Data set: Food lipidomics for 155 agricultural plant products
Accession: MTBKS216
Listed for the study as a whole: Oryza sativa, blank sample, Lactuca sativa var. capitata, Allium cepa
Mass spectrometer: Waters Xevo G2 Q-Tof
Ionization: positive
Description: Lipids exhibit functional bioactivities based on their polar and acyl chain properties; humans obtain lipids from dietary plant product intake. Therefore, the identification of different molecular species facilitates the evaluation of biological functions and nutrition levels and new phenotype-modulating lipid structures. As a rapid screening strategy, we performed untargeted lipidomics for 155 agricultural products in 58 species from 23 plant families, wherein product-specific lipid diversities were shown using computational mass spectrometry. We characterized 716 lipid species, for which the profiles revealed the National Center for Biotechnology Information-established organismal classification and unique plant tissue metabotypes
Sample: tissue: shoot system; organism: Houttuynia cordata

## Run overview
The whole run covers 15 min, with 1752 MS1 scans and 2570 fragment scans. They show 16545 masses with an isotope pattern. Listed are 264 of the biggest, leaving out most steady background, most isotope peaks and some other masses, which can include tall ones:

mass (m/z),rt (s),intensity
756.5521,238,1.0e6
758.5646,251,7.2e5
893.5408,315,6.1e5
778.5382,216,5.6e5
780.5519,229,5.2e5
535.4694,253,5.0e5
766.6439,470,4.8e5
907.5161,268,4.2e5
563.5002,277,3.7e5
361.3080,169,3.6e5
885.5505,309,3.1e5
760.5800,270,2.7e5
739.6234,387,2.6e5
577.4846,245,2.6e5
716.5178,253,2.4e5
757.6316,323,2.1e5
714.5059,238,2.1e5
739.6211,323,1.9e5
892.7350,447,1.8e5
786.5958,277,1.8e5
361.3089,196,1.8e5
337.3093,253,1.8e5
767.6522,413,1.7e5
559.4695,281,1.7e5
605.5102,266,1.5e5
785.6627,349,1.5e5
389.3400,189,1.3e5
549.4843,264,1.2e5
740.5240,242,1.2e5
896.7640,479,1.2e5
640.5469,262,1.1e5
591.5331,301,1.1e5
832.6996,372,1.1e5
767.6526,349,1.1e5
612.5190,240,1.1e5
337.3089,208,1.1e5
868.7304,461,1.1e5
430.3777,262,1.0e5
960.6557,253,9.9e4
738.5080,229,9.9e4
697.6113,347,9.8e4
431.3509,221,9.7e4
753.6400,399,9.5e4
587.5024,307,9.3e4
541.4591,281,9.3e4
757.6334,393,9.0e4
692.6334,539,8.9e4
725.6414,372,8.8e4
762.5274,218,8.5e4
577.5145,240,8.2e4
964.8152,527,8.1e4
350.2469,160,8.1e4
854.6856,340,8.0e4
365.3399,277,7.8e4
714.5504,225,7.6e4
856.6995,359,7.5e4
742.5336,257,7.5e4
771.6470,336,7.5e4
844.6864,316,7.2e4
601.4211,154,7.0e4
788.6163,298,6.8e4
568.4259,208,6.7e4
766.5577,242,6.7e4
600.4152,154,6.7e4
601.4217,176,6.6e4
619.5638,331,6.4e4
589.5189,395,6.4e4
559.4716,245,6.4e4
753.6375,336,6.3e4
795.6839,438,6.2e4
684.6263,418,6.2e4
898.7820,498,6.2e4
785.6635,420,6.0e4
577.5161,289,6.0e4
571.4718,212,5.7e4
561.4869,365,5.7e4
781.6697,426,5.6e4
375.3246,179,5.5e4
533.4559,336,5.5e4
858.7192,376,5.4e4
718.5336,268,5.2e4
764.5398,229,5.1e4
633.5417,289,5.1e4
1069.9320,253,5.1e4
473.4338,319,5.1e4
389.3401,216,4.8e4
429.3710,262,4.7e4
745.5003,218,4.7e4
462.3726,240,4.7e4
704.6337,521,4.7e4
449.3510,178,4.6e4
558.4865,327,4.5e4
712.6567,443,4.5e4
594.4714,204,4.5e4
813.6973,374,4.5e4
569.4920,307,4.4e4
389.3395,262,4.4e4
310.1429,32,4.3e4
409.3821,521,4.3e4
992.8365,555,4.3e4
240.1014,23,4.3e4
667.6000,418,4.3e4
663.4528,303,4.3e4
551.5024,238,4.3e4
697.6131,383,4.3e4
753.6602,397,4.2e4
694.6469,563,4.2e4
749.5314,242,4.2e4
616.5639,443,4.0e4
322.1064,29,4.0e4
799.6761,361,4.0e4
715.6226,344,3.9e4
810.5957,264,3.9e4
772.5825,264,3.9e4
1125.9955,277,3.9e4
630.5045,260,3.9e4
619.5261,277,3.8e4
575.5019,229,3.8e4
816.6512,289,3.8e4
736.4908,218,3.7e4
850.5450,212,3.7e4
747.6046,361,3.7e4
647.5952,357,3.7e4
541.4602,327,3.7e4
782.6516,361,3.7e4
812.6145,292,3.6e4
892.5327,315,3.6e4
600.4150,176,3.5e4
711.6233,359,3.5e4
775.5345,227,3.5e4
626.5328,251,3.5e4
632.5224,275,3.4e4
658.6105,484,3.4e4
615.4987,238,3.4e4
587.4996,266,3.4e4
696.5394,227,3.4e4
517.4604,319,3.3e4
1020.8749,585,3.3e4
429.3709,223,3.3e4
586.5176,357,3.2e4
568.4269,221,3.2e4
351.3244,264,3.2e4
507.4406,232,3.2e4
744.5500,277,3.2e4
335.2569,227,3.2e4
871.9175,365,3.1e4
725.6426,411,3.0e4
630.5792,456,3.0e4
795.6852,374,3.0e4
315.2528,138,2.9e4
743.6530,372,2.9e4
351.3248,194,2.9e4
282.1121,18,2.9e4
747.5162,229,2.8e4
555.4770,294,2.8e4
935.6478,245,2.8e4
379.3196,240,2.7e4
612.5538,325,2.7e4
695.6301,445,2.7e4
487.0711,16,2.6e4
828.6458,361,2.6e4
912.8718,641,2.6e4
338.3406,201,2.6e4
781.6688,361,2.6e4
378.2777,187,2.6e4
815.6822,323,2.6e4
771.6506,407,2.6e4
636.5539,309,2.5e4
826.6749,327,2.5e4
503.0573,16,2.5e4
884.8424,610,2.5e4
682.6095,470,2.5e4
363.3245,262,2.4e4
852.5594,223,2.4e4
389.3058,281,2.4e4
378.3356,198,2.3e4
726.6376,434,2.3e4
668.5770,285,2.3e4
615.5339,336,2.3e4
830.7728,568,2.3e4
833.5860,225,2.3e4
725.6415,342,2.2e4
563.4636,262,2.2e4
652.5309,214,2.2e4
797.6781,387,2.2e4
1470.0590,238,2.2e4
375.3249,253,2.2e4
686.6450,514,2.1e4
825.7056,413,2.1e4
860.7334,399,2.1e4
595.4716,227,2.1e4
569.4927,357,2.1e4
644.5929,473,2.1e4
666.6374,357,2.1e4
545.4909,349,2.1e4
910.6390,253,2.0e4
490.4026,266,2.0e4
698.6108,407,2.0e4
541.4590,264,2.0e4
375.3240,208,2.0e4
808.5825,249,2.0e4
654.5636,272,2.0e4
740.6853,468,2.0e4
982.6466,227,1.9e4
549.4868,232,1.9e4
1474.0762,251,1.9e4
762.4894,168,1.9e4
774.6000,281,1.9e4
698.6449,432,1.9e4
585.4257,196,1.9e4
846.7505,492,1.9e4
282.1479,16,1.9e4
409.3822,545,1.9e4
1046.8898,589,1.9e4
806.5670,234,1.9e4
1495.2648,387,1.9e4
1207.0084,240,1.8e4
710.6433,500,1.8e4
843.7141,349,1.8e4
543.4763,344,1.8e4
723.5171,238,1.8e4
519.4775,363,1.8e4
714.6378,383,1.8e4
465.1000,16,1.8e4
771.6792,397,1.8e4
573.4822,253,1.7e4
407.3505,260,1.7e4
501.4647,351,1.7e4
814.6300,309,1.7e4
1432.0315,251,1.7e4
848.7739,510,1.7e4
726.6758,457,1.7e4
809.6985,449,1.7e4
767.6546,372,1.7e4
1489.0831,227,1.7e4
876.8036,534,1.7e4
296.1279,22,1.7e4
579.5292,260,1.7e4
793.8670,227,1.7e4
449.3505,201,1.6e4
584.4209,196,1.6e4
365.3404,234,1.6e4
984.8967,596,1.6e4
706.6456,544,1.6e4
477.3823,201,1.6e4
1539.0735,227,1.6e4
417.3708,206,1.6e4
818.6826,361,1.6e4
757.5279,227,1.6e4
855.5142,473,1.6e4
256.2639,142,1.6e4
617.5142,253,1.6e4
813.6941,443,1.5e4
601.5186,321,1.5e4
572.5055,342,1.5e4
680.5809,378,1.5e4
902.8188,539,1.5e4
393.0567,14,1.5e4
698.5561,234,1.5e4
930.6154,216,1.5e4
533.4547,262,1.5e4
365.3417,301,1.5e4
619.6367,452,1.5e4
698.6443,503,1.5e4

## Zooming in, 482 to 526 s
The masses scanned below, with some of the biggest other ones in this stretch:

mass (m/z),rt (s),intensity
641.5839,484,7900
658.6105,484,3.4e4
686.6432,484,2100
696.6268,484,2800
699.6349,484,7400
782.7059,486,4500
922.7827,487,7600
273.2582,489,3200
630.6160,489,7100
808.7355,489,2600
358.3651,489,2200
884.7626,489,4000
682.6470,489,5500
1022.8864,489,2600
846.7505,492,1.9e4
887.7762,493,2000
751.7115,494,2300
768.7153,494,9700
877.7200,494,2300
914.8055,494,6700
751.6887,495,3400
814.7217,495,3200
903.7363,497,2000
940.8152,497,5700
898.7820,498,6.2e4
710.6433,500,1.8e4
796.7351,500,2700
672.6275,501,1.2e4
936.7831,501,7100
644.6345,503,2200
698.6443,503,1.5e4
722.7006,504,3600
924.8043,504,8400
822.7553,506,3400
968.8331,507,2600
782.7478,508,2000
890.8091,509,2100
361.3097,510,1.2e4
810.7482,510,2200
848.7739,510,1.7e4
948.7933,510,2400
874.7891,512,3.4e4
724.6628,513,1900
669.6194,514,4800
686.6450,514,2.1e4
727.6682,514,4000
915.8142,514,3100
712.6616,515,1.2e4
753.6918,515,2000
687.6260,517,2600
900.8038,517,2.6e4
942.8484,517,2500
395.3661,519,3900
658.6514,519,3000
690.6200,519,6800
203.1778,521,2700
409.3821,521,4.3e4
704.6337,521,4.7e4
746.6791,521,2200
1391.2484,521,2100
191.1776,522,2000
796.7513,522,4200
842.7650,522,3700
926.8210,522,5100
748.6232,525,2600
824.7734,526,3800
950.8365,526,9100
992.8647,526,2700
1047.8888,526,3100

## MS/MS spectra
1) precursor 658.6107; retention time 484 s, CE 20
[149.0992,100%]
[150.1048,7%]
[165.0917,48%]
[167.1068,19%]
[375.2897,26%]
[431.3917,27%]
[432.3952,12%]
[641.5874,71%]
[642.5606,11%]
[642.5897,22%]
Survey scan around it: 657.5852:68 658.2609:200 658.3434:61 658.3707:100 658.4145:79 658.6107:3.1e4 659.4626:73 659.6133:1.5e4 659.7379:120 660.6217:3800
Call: Likely formula C43H76O3 ([M+NH4]+, ion C43H80NO3+). Estimated probability 0.96.
Chance of each structure for C43H76O3 [M+NH4]+:
- CCCCCCCCCCCCCC(=O)Oc1c(C)c(C)c2c(c1C)CCC(C)(CCCC(C)CCCC(C)CCCC(C)C)O2, p=28%
- CCCCCCCCCCCCCCCCC1(C)CCc2c(C)c(OC(=O)CCCCCCCCCCCCC)c(C)c(C)c2O1, p=20%
- other, p=52%
Annotated peaks:
- m/z 165.0917 C10H13O2+
- m/z 167.1068 C10H15O2+
- m/z 375.2897 C24H39O3+
- m/z 431.3917 C29H51O2+
- m/z 641.5874 C43H77O3+

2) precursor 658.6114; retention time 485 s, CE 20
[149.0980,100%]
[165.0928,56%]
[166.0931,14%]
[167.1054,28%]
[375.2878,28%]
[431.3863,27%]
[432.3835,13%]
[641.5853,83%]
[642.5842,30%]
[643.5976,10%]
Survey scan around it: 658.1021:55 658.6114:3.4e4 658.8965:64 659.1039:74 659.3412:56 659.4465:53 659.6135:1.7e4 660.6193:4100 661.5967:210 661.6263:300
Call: Composition C43H80NO3+; not identified further. Estimated probability 0.98.
Annotated peaks:
- m/z 165.0928 C10H13O2+
- m/z 167.1054 C10H15O2+
- m/z 375.2878 C24H39O3+
- m/z 431.3863 C29H51O2+
- m/z 432.3835 C28H50NO2+
- m/z 641.5853 C43H77O3+
- m/z 642.5842 C42H76NO3+

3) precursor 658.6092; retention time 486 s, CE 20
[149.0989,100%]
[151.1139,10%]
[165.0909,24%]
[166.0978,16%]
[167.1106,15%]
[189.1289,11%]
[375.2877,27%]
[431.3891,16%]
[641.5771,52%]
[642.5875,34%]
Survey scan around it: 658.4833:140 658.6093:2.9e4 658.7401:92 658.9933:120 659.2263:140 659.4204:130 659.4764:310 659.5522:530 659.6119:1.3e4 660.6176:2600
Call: Composition C43H80NO3+; not identified further.

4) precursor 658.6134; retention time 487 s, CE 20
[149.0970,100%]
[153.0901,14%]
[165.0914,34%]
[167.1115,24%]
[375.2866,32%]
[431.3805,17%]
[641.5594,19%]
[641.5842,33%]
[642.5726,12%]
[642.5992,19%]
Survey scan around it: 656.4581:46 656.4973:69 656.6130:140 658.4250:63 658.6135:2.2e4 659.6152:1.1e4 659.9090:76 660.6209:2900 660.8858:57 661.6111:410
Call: Tentatively CCCCCCCCCCCCCC(=O)Oc1c(C)c(C)c2c(c1C)CCC(C)(CCCC(C)CCCC(C)CCCC(C)C)O2 or a related isomer (C43H76O3, [M+NH4]+). Estimated probability 0.51.
Chance of each structure for C43H76O3 [M+NH4]+:
- CCCCCCCCCCCCCC(=O)Oc1c(C)c(C)c2c(c1C)CCC(C)(CCCC(C)CCCC(C)CCCC(C)C)O2, p=41%
- CCCCCCCCCCCCCCCCC1(C)CCc2c(C)c(OC(=O)CCCCCCCCCCCCC)c(C)c(C)c2O1, p=26%
- other, p=33%
Annotated peaks:
- m/z 149.0970 C10H13O+
- m/z 153.0901 C9H13O2+
- m/z 165.0914 C10H13O2+
- m/z 375.2866 C24H39O3+
- m/z 641.5842 C43H77O3+

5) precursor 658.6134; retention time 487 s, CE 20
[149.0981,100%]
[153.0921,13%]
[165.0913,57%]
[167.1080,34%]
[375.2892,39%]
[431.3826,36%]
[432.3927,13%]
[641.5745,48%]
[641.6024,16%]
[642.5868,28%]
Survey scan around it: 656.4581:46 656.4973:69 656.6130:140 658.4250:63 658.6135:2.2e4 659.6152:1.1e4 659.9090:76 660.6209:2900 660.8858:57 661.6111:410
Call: Composition C43H80NO3+; not identified further.

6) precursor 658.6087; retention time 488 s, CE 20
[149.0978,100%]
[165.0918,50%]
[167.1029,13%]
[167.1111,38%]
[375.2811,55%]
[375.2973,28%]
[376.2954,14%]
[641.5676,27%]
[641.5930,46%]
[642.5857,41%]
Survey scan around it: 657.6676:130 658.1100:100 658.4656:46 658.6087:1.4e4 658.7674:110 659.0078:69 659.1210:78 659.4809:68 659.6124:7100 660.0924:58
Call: Composition C43H80NO3+; not identified further. A better scan would help confirm this. Estimated probability 0.96.
Annotated peaks:
- m/z 149.0978 C10H13O+
- m/z 165.0918 C10H13O2+
- m/z 641.5930 C43H77O3+
- m/z 642.5857 C42H76NO3+

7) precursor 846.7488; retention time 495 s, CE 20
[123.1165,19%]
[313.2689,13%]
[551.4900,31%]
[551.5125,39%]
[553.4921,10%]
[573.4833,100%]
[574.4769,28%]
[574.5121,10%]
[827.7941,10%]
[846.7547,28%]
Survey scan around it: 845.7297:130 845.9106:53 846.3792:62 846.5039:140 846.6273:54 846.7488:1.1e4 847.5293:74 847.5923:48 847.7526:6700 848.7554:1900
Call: Tentative composition C53H100NO6+. Estimated probability 0.87. Likely class: Glycerolipids.
Annotated peaks:
- m/z 123.1165 C9H15+
- m/z 573.4833 C37H65O4+
- m/z 574.4769 C36H64NO4+
- m/z 846.7547 C53H100NO6+ (precursor)

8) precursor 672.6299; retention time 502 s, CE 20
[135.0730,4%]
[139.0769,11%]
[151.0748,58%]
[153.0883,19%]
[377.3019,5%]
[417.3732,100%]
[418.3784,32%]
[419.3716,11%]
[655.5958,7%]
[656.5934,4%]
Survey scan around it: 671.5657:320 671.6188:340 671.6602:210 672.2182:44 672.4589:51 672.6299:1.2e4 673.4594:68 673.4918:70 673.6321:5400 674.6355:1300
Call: Tentatively CCCCCCCCCCCCCCCC(=O)Oc1cc2c(c(C)c1C)OC(C)(CCCC(C)CCCC(C)CCCC(C)C)CC2 or a related isomer (C44H78O3, [M+NH4]+). Estimated probability 0.51.
Chance of each structure for C44H78O3 [M+NH4]+:
- CCCCCCCCCCCCCCCC(=O)Oc1cc2c(c(C)c1C)OC(C)(CCCC(C)CCCC(C)CCCC(C)C)CC2, p=22%
- CCCCCCCCCCCCCCCC(=O)Oc1cc2c(c(C)c1C)OC(C)C(CCCC(C)CCCC(C)CCCC(C)C)C2, p=7%
- CCCCCCCCCCCCCCCCC1(C)CCc2cc(OC(=O)CCCCCCCCCCCCCCC)c(C)c(C)c2O1 (in silico), p=5%
- CCCCCCCCCCCCCCCC(=O)Oc1cc(C)c2c(c1C)CCC(C)(CCCC(C)CCCC(C)CCCC(C)C)O2 (in silico), p=3%
- other, p=63%
Annotated peaks:
- m/z 139.0769 C8H11O2+
- m/z 151.0748 C9H11O2+
- m/z 377.3019 C24H41O3+
- m/z 417.3732 C28H49O2+
- m/z 655.5958 C44H79O3+

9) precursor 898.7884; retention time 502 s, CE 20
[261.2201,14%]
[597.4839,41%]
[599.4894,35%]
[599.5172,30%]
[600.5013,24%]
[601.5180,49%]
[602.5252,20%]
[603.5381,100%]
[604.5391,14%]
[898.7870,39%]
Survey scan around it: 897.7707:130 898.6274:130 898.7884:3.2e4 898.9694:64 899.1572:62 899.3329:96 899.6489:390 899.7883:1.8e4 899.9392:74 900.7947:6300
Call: Tentative composition C57H104NO6+. Estimated probability 0.85. Likely class: Glycerolipids.
Annotated peaks:
- m/z 261.2201 C18H29O+
- m/z 597.4839 C39H65O4+
- m/z 600.5013 C38H66NO4+
- m/z 601.5180 C39H69O4+
- m/z 603.5381 C39H71O4+
- m/z 898.7870 C57H104NO6+ (precursor)

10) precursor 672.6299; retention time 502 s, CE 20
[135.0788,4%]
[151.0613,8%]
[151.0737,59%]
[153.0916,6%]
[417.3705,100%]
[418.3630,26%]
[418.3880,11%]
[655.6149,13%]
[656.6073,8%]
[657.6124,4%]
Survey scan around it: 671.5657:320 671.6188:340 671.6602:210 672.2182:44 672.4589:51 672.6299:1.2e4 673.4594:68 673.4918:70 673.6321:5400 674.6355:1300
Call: Tentative composition C44H82NO3+. Estimated probability 0.87.
Annotated peaks:
- m/z 135.0788 C9H11O+
- m/z 151.0737 C9H11O2+
- m/z 153.0916 C9H13O2+
- m/z 417.3705 C28H49O2+
- m/z 418.3630 C27H48NO2+

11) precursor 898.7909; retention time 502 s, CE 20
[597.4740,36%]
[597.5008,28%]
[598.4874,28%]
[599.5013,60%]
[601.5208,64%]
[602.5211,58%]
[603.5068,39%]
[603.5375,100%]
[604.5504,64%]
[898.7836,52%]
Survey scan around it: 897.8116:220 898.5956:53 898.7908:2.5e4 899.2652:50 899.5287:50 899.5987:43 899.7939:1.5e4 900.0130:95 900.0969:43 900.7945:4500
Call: Tentative composition C57H104NO6+. Estimated probability 0.88. Likely class: Glycerolipids.
Annotated peaks:
- m/z 598.4874 C38H64NO4+
- m/z 599.5013 C39H67O4+
- m/z 601.5208 C39H69O4+
- m/z 602.5211 C38H68NO4+
- m/z 603.5375 C39H71O4+
- m/z 604.5504 C35H74NO6+
- m/z 898.7836 C57H104NO6+ (precursor)

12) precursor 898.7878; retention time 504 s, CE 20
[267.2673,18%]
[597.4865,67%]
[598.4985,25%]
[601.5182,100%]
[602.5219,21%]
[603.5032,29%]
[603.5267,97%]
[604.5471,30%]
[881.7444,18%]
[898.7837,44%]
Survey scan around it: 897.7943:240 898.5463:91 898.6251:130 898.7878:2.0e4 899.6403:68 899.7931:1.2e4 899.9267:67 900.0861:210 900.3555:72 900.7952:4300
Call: Tentative composition C57H104NO6+. Estimated probability 0.86. Likely class: Glycerolipids.
Annotated peaks:
- m/z 267.2673 C18H35O+
- m/z 597.4865 C39H65O4+
- m/z 598.4985 C35H68NO6+
- m/z 601.5182 C39H69O4+
- m/z 603.5032 C38H67O5+
- m/z 604.5471 C35H74NO6+
- m/z 898.7837 C57H104NO6+ (precursor)

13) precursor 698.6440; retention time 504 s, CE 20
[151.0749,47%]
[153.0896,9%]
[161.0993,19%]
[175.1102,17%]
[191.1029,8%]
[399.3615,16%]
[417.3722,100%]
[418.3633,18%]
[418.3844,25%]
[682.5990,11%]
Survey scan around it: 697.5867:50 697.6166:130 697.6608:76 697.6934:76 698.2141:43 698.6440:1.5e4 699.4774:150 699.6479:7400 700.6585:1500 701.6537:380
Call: Likely formula C46H80O3 ([M+NH4]+, ion C46H84NO3+). A better scan would help confirm this. Estimated probability 0.90.
Chance of each structure for C46H80O3 [M+NH4]+:
- CCCCCCCCC=CCCCCCCCC(=O)Oc1cc2c(c(C)c1C)OC(C)(CCCC(C)CCCC(C)CCCC(C)C)CC2 (in silico), p=15%
- CCCCCCCCC=CCCCCCCCC(=O)Oc1cc(C)c2c(c1C)CCC(C)(CCCC(C)CCCC(C)CCCC(C)C)O2 (in silico), p=3%
- other, p=82%
Annotated peaks:
- m/z 151.0749 C9H11O2+
- m/z 153.0896 C9H13O2+
- m/z 175.1102 C12H15O+
- m/z 399.3615 C28H47O+
- m/z 417.3722 C28H49O2+
- m/z 418.3633 C27H48NO2+

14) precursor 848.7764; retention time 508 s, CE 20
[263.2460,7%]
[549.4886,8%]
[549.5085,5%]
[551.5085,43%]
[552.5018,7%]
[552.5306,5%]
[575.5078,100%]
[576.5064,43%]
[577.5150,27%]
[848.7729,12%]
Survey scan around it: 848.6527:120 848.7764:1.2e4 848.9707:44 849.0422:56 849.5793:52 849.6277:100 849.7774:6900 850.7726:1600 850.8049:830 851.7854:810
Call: Tentative composition C53H102NO6+.
Annotated peaks:
- m/z 549.4886 C35H65O4+
- m/z 551.5085 C35H67O4+
- m/z 552.5018 C34H66NO4+
- m/z 552.5306 C35H70NO3+
- m/z 575.5078 C37H67O4+
- m/z 848.7729 C53H102NO6+ (precursor)

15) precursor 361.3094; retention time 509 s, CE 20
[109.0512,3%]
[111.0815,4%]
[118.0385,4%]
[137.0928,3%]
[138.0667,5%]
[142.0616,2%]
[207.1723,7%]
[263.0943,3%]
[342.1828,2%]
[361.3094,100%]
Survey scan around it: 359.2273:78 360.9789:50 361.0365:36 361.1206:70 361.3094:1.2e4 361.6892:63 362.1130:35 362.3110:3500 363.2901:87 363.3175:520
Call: Formula candidates: C24H41O2+ 0.21.

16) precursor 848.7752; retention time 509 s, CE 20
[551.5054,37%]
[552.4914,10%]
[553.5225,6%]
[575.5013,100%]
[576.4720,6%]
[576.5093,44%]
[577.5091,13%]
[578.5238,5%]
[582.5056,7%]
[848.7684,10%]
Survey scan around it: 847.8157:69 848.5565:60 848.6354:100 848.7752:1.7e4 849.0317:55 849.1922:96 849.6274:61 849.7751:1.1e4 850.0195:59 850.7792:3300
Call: Tentative composition C53H102NO6+.
Annotated peaks:
- m/z 551.5054 C35H67O4+
- m/z 553.5225 C35H69O4+
- m/z 575.5013 C37H67O4+
- m/z 582.5056 C35H68NO5+
- m/z 848.7684 C53H102NO6+ (precursor)

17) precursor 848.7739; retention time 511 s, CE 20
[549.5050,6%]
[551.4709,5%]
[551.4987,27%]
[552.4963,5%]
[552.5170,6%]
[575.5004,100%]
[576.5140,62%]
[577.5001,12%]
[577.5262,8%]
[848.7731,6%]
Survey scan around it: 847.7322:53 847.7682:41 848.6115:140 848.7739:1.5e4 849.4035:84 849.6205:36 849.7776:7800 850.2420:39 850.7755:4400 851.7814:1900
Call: Tentative composition C53H102NO6+. Estimated probability 0.80.
Annotated peaks:
- m/z 551.4709 C34H63O5+
- m/z 551.4987 C35H67O4+
- m/z 552.4963 C34H66NO4+
- m/z 575.5004 C37H67O4+
- m/z 576.5140 C33H70NO6+
- m/z 848.7731 C53H102NO6+ (precursor)

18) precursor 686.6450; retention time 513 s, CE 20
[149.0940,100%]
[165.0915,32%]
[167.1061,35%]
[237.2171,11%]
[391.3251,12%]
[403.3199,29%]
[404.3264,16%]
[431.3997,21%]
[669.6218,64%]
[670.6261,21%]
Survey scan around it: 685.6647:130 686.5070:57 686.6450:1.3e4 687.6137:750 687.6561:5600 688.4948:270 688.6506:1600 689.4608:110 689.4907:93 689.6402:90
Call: Likely formula C45H80O3 ([M+NH4]+, ion C45H84NO3+). Estimated probability 0.92.
Chance of each structure for C45H80O3 [M+NH4]+:
- CCCCCCCCCCCCCCCC(=O)Oc1c(C)c(C)c2c(c1C)CCC(C)(CCCC(C)CCCC(C)CCCC(C)C)O2, p=11%
- CCCCCCCCCCCCCCCCC1(C)CCc2c(C)c(OC(=O)CCCCCCCCCCCCCCC)c(C)c(C)c2O1, p=11%
- other, p=78%
Annotated peaks:
- m/z 165.0915 C10H13O2+
- m/z 167.1061 C10H15O2+
- m/z 391.3251 C25H43O3+
- m/z 403.3199 C26H43O3+
- m/z 669.6218 C45H81O3+

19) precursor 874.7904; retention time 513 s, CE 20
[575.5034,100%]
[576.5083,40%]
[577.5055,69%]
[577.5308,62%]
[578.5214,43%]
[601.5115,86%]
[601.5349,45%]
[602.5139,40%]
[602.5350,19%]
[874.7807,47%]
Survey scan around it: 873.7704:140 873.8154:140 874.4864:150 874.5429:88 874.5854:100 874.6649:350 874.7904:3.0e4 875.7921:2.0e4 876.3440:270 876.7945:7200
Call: Composition C55H104NO6+; not identified further. A better scan would help confirm this. Estimated probability 0.96.
Annotated peaks:
- m/z 575.5034 C37H67O4+
- m/z 601.5349 C36H73O6+
- m/z 602.5350 C35H72NO6+
- m/z 874.7807 C55H104NO6+ (precursor)

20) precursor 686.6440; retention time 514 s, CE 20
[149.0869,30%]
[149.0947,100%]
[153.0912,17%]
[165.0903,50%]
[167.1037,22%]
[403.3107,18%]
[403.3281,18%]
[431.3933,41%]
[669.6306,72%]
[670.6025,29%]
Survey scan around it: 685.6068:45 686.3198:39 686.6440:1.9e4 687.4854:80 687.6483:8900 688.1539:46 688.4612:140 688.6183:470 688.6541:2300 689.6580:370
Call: Likely formula C45H80O3 ([M+NH4]+, ion C45H84NO3+). A better scan would help confirm this. Estimated probability 0.91.
Chance of each structure for C45H80O3 [M+NH4]+:
- CCCCCCCCCCCCCCCC(=O)Oc1c(C)c(C)c2c(c1C)CCC(C)(CCCC(C)CCCC(C)CCCC(C)C)O2, p=10%
- CCCCCCCCCCCCCCCCC1(C)CCc2c(C)c(OC(=O)CCCCCCCCCCCCCCC)c(C)c(C)c2O1, p=10%
- other, p=80%
Annotated peaks:
- m/z 149.0947 C10H13O+
- m/z 153.0912 C9H13O2+
- m/z 165.0903 C10H13O2+
- m/z 431.3933 C29H51O2+

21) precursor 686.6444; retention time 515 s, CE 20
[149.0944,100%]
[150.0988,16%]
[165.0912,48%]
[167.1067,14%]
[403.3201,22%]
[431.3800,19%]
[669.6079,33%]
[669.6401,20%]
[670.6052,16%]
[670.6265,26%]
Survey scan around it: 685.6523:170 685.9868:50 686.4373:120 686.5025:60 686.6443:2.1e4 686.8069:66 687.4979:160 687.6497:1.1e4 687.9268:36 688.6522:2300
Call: Tentatively CCCCCCCCCCCCCCCC(=O)Oc1c(C)c(C)c2c(c1C)CCC(C)(CCCC(C)CCCC(C)CCCC(C)C)O2 or a related isomer (C45H80O3, [M+NH4]+). Estimated probability 0.62.
Annotated peaks:
- m/z 149.0944 C10H13O+
- m/z 165.0912 C10H13O2+
- m/z 167.1067 C10H15O2+
- m/z 403.3201 C26H43O3+

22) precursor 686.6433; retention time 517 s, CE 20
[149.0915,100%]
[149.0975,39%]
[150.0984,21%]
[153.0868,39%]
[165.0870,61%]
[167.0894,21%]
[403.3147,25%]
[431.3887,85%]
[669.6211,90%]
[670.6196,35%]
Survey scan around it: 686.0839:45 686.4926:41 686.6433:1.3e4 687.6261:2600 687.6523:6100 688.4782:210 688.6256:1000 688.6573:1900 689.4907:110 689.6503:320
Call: Tentative composition C45H84NO3+. Much of the strong signal is not assigned to this ion.

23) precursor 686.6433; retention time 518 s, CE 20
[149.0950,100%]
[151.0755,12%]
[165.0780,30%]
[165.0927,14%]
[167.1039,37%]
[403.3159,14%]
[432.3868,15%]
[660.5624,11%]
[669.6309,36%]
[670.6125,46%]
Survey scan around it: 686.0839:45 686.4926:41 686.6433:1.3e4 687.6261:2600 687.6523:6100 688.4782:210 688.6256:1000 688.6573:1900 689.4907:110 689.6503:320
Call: Composition C45H84NO3+; not identified further. A better scan would help confirm this. Estimated probability 0.96.
Annotated peaks:
- m/z 149.0950 C10H13O+
- m/z 151.0755 C9H11O2+
- m/z 165.0927 C10H13O2+
- m/z 403.3159 C26H43O3+
- m/z 432.3868 C28H50NO2+
- m/z 670.6125 C44H80NO3+

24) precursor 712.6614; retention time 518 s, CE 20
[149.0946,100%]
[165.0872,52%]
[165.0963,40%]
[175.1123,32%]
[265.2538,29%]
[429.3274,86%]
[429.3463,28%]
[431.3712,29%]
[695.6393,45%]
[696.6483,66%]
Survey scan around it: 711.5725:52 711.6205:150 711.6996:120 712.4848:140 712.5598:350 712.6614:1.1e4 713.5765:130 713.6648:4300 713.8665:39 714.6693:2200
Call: Precursor loses NH3 to 695.6393.

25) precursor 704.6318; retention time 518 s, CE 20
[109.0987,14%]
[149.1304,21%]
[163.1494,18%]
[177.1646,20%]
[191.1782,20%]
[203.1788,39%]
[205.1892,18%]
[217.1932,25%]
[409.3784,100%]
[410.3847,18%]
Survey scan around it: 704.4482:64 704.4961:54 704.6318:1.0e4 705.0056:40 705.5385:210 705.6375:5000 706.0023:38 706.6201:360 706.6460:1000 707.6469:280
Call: Likely formula C48H78O2 ([M+NH4]+, ion C48H82NO2+). A better scan would help confirm this. Estimated probability 0.86.
Chance of each structure for C48H78O2 [M+NH4]+:
- CCC=CCC=CCC=CCCCCCCCC(=O)OC1CCC2(C)C3=C(CCC2C1(C)C)C1(C)CCC(C(C)CCC=C(C)C)C1(C)CC3, p=13%
- CCC=CCC=CCC=CCCCCCCCC(=O)OC1CCC23CC24CCC2(C)C(C(C)CCC=C(C)C)CCC2(C)C4CCC3C1(C)C, p=8%
- CCC=CCC=CCC=CCCCCCCCC(=O)OC1CCC2(C)C(CCC3(C)C2CC=C2C4C(C)C(C)CCC4(C)CCC23C)C1(C)C, p=4%
- other, p=75%
Annotated peaks:
- m/z 163.1494 C12H19+
- m/z 177.1646 C13H21+
- m/z 191.1782 C14H23+
- m/z 203.1788 C15H23+
- m/z 217.1932 C16H25+
- m/z 409.3784 C30H49+

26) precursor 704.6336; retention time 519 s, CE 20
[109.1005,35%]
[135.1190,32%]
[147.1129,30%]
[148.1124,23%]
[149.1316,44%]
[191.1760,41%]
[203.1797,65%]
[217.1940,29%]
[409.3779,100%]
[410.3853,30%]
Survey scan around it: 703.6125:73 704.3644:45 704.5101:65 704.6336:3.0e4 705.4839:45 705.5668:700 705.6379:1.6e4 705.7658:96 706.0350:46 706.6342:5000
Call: Tentative composition C48H82NO2+. Estimated probability 0.78.
Annotated peaks:
- m/z 109.1005 C8H13+
- m/z 149.1316 C11H17+
- m/z 203.1797 C15H23+
- m/z 217.1940 C16H25+

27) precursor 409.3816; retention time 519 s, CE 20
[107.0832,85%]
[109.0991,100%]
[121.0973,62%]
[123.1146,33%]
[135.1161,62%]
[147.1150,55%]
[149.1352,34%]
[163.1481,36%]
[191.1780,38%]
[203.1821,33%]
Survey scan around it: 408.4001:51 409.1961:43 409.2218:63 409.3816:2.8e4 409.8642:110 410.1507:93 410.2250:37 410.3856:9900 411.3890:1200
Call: Composition C30H49+; not identified further. May be an in-source fragment. Much of the strong signal is not assigned to this ion.

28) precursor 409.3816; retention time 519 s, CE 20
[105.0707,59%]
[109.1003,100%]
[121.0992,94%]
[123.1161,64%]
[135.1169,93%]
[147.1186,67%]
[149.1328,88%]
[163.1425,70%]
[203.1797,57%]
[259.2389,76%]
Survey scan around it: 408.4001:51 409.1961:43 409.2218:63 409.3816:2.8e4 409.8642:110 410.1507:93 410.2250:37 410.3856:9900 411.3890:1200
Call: Tentative composition C30H49+.

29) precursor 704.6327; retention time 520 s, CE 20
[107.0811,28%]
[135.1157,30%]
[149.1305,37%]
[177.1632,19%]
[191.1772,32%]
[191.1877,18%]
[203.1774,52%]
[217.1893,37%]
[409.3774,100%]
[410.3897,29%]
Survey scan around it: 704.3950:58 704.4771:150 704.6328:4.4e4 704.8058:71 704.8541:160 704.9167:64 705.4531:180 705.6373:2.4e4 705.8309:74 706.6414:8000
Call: Composition C48H82NO2+; not identified further. A better scan would help confirm this. Much of the strong signal is not assigned to this ion.

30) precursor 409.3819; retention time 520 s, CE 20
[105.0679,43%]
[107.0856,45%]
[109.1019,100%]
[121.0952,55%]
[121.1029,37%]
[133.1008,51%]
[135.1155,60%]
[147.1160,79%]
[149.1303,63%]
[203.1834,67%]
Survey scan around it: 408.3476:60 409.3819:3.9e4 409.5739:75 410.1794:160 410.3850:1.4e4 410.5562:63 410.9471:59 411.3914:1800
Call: Composition C30H49+; not identified further. Estimated probability 0.99.
Annotated peaks:
- m/z 107.0856 C8H11+
- m/z 109.1019 C8H13+
- m/z 121.1029 C9H13+
- m/z 133.1008 C10H13+
- m/z 135.1155 C10H15+
- m/z 147.1160 C11H15+

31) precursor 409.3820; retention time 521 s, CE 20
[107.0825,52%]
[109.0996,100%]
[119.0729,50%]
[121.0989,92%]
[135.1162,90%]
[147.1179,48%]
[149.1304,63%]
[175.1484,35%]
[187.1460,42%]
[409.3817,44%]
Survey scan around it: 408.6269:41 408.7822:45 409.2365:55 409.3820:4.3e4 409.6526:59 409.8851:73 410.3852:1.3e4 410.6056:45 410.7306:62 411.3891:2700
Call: Composition C30H49+; not identified further. A better scan would help confirm this. Much of the strong signal is not assigned to this ion.

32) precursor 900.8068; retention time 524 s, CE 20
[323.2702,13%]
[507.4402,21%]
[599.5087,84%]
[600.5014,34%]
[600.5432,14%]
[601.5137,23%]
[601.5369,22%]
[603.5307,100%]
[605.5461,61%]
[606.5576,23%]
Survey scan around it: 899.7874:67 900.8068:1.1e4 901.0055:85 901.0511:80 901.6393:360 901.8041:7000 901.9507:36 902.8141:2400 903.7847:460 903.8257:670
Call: Tentative composition C57H106NO6+. Estimated probability 0.74. Likely class: Glycerolipids.
Annotated peaks:
- m/z 323.2702 C24H35+
- m/z 507.4402 C32H59O4+
- m/z 599.5087 C39H67O4+
- m/z 600.5014 C38H66NO4+
- m/z 601.5137 C39H69O4+
- m/z 601.5369 C36H73O6+
- m/z 603.5307 C39H71O4+
- m/z 605.5461 C39H73O4+

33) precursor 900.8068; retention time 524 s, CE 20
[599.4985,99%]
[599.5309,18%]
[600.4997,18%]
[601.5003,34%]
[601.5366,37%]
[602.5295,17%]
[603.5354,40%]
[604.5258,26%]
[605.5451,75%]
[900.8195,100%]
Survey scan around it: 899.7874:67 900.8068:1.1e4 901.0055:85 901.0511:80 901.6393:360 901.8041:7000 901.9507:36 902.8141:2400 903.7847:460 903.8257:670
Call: Tentative composition C57H106NO6+. Estimated probability 0.74. Likely class: Glycerolipids.
Annotated peaks:
- m/z 599.4985 C39H67O4+
- m/z 599.5309 C36H71O6+
- m/z 601.5366 C36H73O6+
- m/z 602.5295 C35H72NO6+
- m/z 603.5354 C39H71O4+
- m/z 604.5258 C38H70NO4+
- m/z 605.5451 C39H73O4+

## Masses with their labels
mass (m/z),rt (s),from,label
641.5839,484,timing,probably [M+H]+ of the molecule that gives 658.6105 (C43H76O3)
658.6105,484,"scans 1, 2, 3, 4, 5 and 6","tentatively CCCCCCCCCCCCCC(=O)Oc1c(C)c(C)c2c(c1C)CCC(C)(CCCC(C)CCCC(C)CCCC(C)C)O2 or an isomer, C43H76O3 [M+NH4]+"
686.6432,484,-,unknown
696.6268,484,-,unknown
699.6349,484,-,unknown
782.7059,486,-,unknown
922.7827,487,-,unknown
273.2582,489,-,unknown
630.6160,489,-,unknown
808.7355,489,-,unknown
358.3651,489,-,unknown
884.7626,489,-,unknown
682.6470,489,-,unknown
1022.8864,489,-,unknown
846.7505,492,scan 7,tentatively C53H100NO6+
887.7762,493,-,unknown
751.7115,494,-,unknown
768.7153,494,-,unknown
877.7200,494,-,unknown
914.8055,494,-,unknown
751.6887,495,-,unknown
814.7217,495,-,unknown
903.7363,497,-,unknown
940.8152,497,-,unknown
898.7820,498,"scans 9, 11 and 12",tentatively C57H104NO6+
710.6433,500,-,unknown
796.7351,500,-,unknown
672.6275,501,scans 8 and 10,"tentatively CCCCCCCCCCCCCCCC(=O)Oc1cc2c(c(C)c1C)OC(C)(CCCC(C)CCCC(C)CCCC(C)C)CC2 or an isomer, C44H78O3 [M+NH4]+"
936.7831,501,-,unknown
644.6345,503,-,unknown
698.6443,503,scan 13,probably C46H80O3 [M+NH4]+
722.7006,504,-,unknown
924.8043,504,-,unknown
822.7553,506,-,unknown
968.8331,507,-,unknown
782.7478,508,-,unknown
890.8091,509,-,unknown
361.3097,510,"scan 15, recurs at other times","unknown (perhaps background, or a peak's tail)"
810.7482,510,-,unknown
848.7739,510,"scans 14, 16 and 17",tentatively C53H102NO6+
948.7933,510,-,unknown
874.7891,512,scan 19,probably C55H104NO6+
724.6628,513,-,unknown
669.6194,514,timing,probably [M+H]+ of the molecule that gives 686.6450 (C45H80O3)
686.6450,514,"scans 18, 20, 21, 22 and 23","tentatively CCCCCCCCCCCCCCCC(=O)Oc1c(C)c(C)c2c(c1C)CCC(C)(CCCC(C)CCCC(C)CCCC(C)C)O2 or an isomer, C45H80O3 [M+NH4]+"
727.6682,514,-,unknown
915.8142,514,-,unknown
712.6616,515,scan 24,unknown
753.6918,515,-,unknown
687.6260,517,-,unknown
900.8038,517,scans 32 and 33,tentatively C57H106NO6+
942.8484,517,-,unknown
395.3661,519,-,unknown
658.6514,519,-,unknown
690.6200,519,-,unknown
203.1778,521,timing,probably an in-source fragment of the molecule that gives 704.6337 (C48H78O2)
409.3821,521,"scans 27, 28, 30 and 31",probably C30H49+ (the spectrum may be mixed)
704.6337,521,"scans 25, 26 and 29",probably C48H78O2 [M+NH4]+
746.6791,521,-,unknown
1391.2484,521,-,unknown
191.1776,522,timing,probably an in-source fragment of the molecule that gives 704.6337 (C48H78O2)
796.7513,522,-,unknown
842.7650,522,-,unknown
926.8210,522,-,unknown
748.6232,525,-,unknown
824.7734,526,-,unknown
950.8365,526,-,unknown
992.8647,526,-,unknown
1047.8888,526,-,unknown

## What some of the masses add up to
- At 484 s, 2 masses probably come from one molecule, tentatively CCCCCCCCCCCCCC(=O)Oc1c(C)c(C)c2c(c1C)CCC(C)(CCCC(C)CCCC(C)CCCC(C)C)O2 or an isomer (C43H76O3): 658.6105 [M+NH4]+ and 641.5839 [M+H]+.
- At 514 s, 2 masses probably come from one molecule, tentatively CCCCCCCCCCCCCCCC(=O)Oc1c(C)c(C)c2c(c1C)CCC(C)(CCCC(C)CCCC(C)CCCC(C)C)O2 or an isomer (C45H80O3): 686.6450 [M+NH4]+ and 669.6194 [M+H]+.
- At 521 s, 3 masses probably come from one molecule, C48H78O2: 704.6337 [M+NH4]+, 191.1776 fragment and 203.1778 fragment.